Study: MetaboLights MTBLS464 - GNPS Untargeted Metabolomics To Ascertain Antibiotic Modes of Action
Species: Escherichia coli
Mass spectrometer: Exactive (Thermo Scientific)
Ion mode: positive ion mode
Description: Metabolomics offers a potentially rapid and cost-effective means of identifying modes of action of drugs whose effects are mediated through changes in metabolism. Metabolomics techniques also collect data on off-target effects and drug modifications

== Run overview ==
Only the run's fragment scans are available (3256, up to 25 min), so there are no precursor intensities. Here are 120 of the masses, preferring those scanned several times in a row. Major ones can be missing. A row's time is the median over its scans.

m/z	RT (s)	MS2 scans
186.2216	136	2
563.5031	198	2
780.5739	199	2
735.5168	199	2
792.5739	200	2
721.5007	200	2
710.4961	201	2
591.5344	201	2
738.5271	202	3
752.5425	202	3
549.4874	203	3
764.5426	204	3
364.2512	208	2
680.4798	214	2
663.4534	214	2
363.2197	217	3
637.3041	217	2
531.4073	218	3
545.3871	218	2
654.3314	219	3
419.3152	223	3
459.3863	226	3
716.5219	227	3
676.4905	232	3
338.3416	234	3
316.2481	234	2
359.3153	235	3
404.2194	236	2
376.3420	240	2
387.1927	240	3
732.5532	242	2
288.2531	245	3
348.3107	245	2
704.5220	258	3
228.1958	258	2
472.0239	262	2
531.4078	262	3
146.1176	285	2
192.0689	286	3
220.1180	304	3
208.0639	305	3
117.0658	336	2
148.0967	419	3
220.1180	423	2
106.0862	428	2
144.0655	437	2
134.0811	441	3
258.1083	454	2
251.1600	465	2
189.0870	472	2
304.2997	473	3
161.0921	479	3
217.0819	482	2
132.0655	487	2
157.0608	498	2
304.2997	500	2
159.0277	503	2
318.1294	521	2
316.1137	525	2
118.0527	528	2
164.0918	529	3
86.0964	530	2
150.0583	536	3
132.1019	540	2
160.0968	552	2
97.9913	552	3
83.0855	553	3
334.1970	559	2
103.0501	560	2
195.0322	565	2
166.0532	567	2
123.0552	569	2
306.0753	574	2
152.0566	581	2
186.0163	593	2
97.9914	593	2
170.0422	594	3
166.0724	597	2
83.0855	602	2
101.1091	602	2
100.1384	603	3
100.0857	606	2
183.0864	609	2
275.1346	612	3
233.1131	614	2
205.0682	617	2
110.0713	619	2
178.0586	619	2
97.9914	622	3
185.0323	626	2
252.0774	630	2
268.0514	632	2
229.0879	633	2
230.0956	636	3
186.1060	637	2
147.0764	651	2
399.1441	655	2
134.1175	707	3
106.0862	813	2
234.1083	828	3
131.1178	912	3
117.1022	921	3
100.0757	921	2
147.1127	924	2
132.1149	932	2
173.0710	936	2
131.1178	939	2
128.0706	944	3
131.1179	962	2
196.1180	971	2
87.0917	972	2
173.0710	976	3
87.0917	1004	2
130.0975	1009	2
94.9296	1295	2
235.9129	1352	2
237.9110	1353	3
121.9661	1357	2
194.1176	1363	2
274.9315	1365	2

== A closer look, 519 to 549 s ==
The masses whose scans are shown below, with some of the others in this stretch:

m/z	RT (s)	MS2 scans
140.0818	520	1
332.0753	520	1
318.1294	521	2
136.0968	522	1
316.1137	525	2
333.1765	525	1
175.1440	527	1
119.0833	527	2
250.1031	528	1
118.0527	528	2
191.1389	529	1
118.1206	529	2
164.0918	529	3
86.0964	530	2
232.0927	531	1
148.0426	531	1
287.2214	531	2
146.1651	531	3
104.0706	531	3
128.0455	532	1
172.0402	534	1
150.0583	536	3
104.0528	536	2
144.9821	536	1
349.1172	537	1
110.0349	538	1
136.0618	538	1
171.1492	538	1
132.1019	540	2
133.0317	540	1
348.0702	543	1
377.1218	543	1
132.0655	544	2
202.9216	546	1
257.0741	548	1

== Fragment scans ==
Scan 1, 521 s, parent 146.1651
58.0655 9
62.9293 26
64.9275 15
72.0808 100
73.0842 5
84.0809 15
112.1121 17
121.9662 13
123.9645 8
Neutral formula C7H19N3 ([M+H]+); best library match spermidine, SMILES NCCCCNCCCN. Regioisomers cannot be ruled out by MS2.
Annotated peaks:
- 58.0655 C3H8N+ loss of C4H12N2
- 72.0808 C4H10N+ from *CCCCN

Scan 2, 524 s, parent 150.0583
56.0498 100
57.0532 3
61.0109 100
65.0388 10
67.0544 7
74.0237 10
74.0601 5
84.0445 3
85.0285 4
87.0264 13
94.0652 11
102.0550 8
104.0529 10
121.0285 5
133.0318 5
[M+H]+ of Methionine (C5H11NO2S); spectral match. CSCCC(N)C(=O)O.
Annotated peaks:
- 56.0498 C3H6N+ loss of C2H6O2S
- 61.0109 C2H5S+ loss of C3H7NO2
- 74.0237 C2H4NO2+ loss of C3H8S
- 74.0601 C3H8NO+ loss of C2H4OS
- 84.0445 C4H6NO+
- 85.0285 C4H5O2+
- 87.0264 C4H7S+ loss of CH5NO2
- 102.0550 C4H8NO2+ loss of CH4S
- 104.0529 C4H10NS+ loss of CH2O2
- 133.0318 C5H9O2S+ loss of NH3

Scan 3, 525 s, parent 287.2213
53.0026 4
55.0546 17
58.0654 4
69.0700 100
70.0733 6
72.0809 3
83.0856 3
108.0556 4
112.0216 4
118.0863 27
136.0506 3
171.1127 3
Tentatively 2,2,4-Trimethyl-1,3-pentadienol diisobutyrate, CC(C)C(=O)OCC(C)(C)C(OC(=O)C(C)C)C(C)C (C16H30O4, [M+H]+).
Annotated peaks:
- 55.0546 C4H7+
- 69.0700 C5H9+
Ranked candidates for C16H30O4 [M+H]+:
- 2,2,4-Trimethyl-1,3-pentadienol diisobutyrate, CC(C)C(=O)OCC(C)(C)C(OC(=O)C(C)C)C(C)C (0.63)
- 2,4,4-trimethylpentane-1,3-diyl bis(2-methylpropanoate), CC(C)C(=O)OCC(C)C(OC(=O)C(C)C)C(C)(C)C (0.04)
- not listed (0.33)

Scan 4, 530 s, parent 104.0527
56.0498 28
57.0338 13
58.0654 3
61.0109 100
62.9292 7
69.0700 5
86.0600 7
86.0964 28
Likely formula C4H9NS ([M+H]+, ion C4H10NS+).
Annotated peaks:
- 56.0498 C3H6N+ loss of CH4S
- 61.0109 C2H5S+ loss of C2H5N
Ranked candidates for C4H9NS [M+H]+:
- N-(methylsulfanylmethyl)ethenamine, C=CNCSC (0.14)
- 1-(methylsulfanylmethyl)aziridine, CSCN1CC1 (0.14)
- CSCCC=N (in silico) (0.07)
- not listed (0.65)

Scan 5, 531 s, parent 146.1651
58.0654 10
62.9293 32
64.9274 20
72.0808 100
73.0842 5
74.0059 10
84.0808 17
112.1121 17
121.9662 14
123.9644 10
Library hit: spermidine; C7H19N3; [M+H]+; NCCCCNCCCN. Isomers are not excluded.
Annotated peaks:
- 58.0654 C3H8N+ loss of C4H12N2
- 72.0808 C4H10N+ from *CCCCN

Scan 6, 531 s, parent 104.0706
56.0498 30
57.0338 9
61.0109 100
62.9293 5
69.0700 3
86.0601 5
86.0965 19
Likely formula C4H9NO2 ([M+H]+, ion C4H10NO2+). Some main peaks are unassigned, so the spectrum may be mixed.

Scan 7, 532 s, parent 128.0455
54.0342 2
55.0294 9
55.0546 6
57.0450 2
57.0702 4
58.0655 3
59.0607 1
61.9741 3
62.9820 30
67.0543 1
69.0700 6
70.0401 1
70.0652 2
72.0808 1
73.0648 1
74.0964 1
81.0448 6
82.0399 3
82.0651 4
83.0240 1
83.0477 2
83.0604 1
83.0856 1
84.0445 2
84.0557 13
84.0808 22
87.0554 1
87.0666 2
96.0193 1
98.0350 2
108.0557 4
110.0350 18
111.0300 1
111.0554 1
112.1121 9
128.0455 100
Ion formula probably C4H6N3O2+.

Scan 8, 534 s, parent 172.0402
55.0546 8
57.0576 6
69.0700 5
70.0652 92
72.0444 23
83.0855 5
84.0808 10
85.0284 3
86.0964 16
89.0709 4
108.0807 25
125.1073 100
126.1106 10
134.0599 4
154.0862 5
Elutes with scan 2, and the two masses fit one molecule, C5H11NO2S, as [M+H]+ there and [M+Na]+ here. The ion is then C5H11NNaO2S+.

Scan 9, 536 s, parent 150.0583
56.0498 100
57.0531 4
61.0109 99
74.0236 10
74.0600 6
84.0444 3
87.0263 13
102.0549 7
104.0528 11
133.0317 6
Methionine, C5H11NO2S, [M+H]+, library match (level 2). SMILES CSCCC(N)C(=O)O.
Annotated peaks:
- 56.0498 C3H6N+ loss of C2H6O2S
- 61.0109 C2H5S+ loss of C3H7NO2
- 74.0236 C2H4NO2+ loss of C3H8S
- 74.0600 C3H8NO+ loss of C2H4OS
- 84.0444 C4H6NO+
- 87.0263 C4H7S+ loss of CH5NO2
- 102.0549 C4H8NO2+ loss of CH4S
- 104.0528 C4H10NS+ loss of CH2O2
- 133.0317 C5H9O2S+ loss of NH3

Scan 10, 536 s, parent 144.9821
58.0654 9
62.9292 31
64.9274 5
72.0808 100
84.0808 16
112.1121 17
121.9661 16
Formula: undetermined. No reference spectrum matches.

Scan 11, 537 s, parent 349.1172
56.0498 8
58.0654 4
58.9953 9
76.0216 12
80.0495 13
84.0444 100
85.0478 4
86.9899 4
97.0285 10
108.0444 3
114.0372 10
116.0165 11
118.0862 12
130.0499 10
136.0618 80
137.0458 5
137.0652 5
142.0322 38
By mass alone: 136.0618 C5H6N5+, 130.0499 C5H8NO3+, 118.0862 C5H12NO2+, 97.0285 C5H5O2+, 84.0444 C4H6NO+, 80.0495 C5H6N+, 56.0498 C3H6N+. Often a marker: 136.0618 (protonated adenine), 84.0444 (glutamate or glutamine fragment); isomers are possible. Formula: undetermined. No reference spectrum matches.

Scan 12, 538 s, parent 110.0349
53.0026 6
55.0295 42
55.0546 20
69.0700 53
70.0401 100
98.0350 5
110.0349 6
Likely formula C4H3N3O ([M+H]+, ion C4H4N3O+).
Annotated peaks:
- 53.0026 C3HO+ loss of CH3N3
- 55.0295 C2H3N2+ loss of C2HNO
- 110.0349 precursor

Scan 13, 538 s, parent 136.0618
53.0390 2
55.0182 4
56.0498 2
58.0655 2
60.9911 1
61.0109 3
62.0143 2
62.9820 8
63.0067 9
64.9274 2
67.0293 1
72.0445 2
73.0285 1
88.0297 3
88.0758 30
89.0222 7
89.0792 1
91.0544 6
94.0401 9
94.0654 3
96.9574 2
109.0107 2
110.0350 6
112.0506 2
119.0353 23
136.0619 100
Composition C5H6N5+; not identified further.

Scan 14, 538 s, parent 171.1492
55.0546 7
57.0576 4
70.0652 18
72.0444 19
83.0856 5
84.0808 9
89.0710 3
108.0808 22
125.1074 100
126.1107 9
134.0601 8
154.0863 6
Ion formula probably C9H19N2O+. This spectrum alone may not be enough to confirm it.
Annotated peaks:
- 55.0546 C4H7+ loss of C5H12N2O
- 70.0652 C4H8N+ loss of C5H11NO
- 72.0444 C3H6NO+ loss of C6H13N
- 83.0856 C6H11+ loss of C3H8N2O
- 84.0808 C5H10N+ loss of C4H9NO
- 108.0808 C7H10N+
- 125.1074 C7H13N2+ loss of C2H6O

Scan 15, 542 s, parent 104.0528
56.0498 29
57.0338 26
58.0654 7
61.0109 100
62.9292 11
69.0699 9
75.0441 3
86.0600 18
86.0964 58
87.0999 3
Likely formula C4H9NS ([M+H]+, ion C4H10NS+).
Annotated peaks:
- 56.0498 C3H6N+ loss of CH4S
- 58.0654 C3H8N+ loss of CH2S
- 61.0109 C2H5S+ loss of C2H5N
Ranked candidates for C4H9NS [M+H]+:
- N-(methylsulfanylmethyl)ethenamine, C=CNCSC (0.14)
- 1-(methylsulfanylmethyl)aziridine, CSCN1CC1 (0.14)
- CSCCC=N (in silico) (0.07)
- not listed (0.65)

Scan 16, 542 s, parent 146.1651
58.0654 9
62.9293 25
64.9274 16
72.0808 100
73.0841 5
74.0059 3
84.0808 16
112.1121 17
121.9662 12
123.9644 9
[M+H]+ of spermidine (C7H19N3); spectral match. NCCCCNCCCN Regioisomers cannot be ruled out by MS2.
Annotated peaks:
- 58.0654 C3H8N+ loss of C4H12N2
- 72.0808 C4H10N+ from *CCCCN

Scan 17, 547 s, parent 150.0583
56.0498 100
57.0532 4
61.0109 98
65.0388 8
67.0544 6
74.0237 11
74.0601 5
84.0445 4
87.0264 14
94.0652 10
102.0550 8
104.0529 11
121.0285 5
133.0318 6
Putatively Methionine (C5H11NO2S, [M+H]+): CSCCC(N)C(=O)O.
Annotated peaks:
- 56.0498 C3H6N+ loss of C2H6O2S
- 61.0109 C2H5S+ loss of C3H7NO2
- 74.0237 C2H4NO2+ loss of C3H8S
- 74.0601 C3H8NO+ loss of C2H4OS
- 84.0445 C4H6NO+
- 87.0264 C4H7S+ loss of CH5NO2
- 102.0550 C4H8NO2+ loss of CH4S
- 104.0529 C4H10NS+ loss of CH2O2
- 133.0318 C5H9O2S+ loss of NH3

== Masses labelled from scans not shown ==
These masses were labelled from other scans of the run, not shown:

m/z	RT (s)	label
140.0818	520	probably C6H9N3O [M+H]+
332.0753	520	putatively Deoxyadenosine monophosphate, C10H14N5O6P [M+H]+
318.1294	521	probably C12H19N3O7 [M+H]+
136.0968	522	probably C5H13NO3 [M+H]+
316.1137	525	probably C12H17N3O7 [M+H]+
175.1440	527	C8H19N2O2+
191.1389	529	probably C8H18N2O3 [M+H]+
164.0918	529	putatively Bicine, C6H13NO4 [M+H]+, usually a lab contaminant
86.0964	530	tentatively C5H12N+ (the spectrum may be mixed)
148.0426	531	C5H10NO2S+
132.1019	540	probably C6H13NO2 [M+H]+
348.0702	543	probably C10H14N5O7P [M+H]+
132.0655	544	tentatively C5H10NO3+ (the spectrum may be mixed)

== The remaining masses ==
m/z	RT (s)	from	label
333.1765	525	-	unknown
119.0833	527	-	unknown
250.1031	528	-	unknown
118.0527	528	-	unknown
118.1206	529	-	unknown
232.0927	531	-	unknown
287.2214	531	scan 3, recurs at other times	tentatively 2,2,4-Trimethyl-1,3-pentadienol diisobutyrate, C16H30O4 [M+H]+, usually a lab contaminant (perhaps background, or a peak's tail)
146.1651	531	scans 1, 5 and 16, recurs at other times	putatively spermidine, C7H19N3 [M+H]+ (perhaps background, or a peak's tail)
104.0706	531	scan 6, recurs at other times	probably C4H9NO2 [M+H]+ (the spectrum may be mixed) (perhaps background, or a peak's tail)
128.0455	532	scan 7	tentatively C4H6N3O2+
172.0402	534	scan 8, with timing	probably [M+Na]+ of the molecule that gives 150.0583 (putatively Methionine)
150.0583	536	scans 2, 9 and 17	putatively Methionine, C5H11NO2S [M+H]+
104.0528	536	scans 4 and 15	probably C4H9NS [M+H]+
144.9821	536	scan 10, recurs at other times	unknown (perhaps background, or a peak's tail)
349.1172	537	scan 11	unknown
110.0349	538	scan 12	probably C4H3N3O [M+H]+
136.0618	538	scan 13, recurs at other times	probably C5H6N5+ (perhaps background, or a peak's tail)
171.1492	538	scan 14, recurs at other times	tentatively C9H19N2O+ (perhaps background, or a peak's tail)
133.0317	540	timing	probably [M+H-NH3]+ of the molecule that gives 150.0583 (putatively Methionine)
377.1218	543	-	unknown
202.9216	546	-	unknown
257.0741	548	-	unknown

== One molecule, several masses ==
- At 536 s, 3 masses probably come from one molecule, putatively Methionine (C5H11NO2S): 150.0583 [M+H]+, 172.0402 [M+Na]+ and 133.0317 [M+H-NH3]+.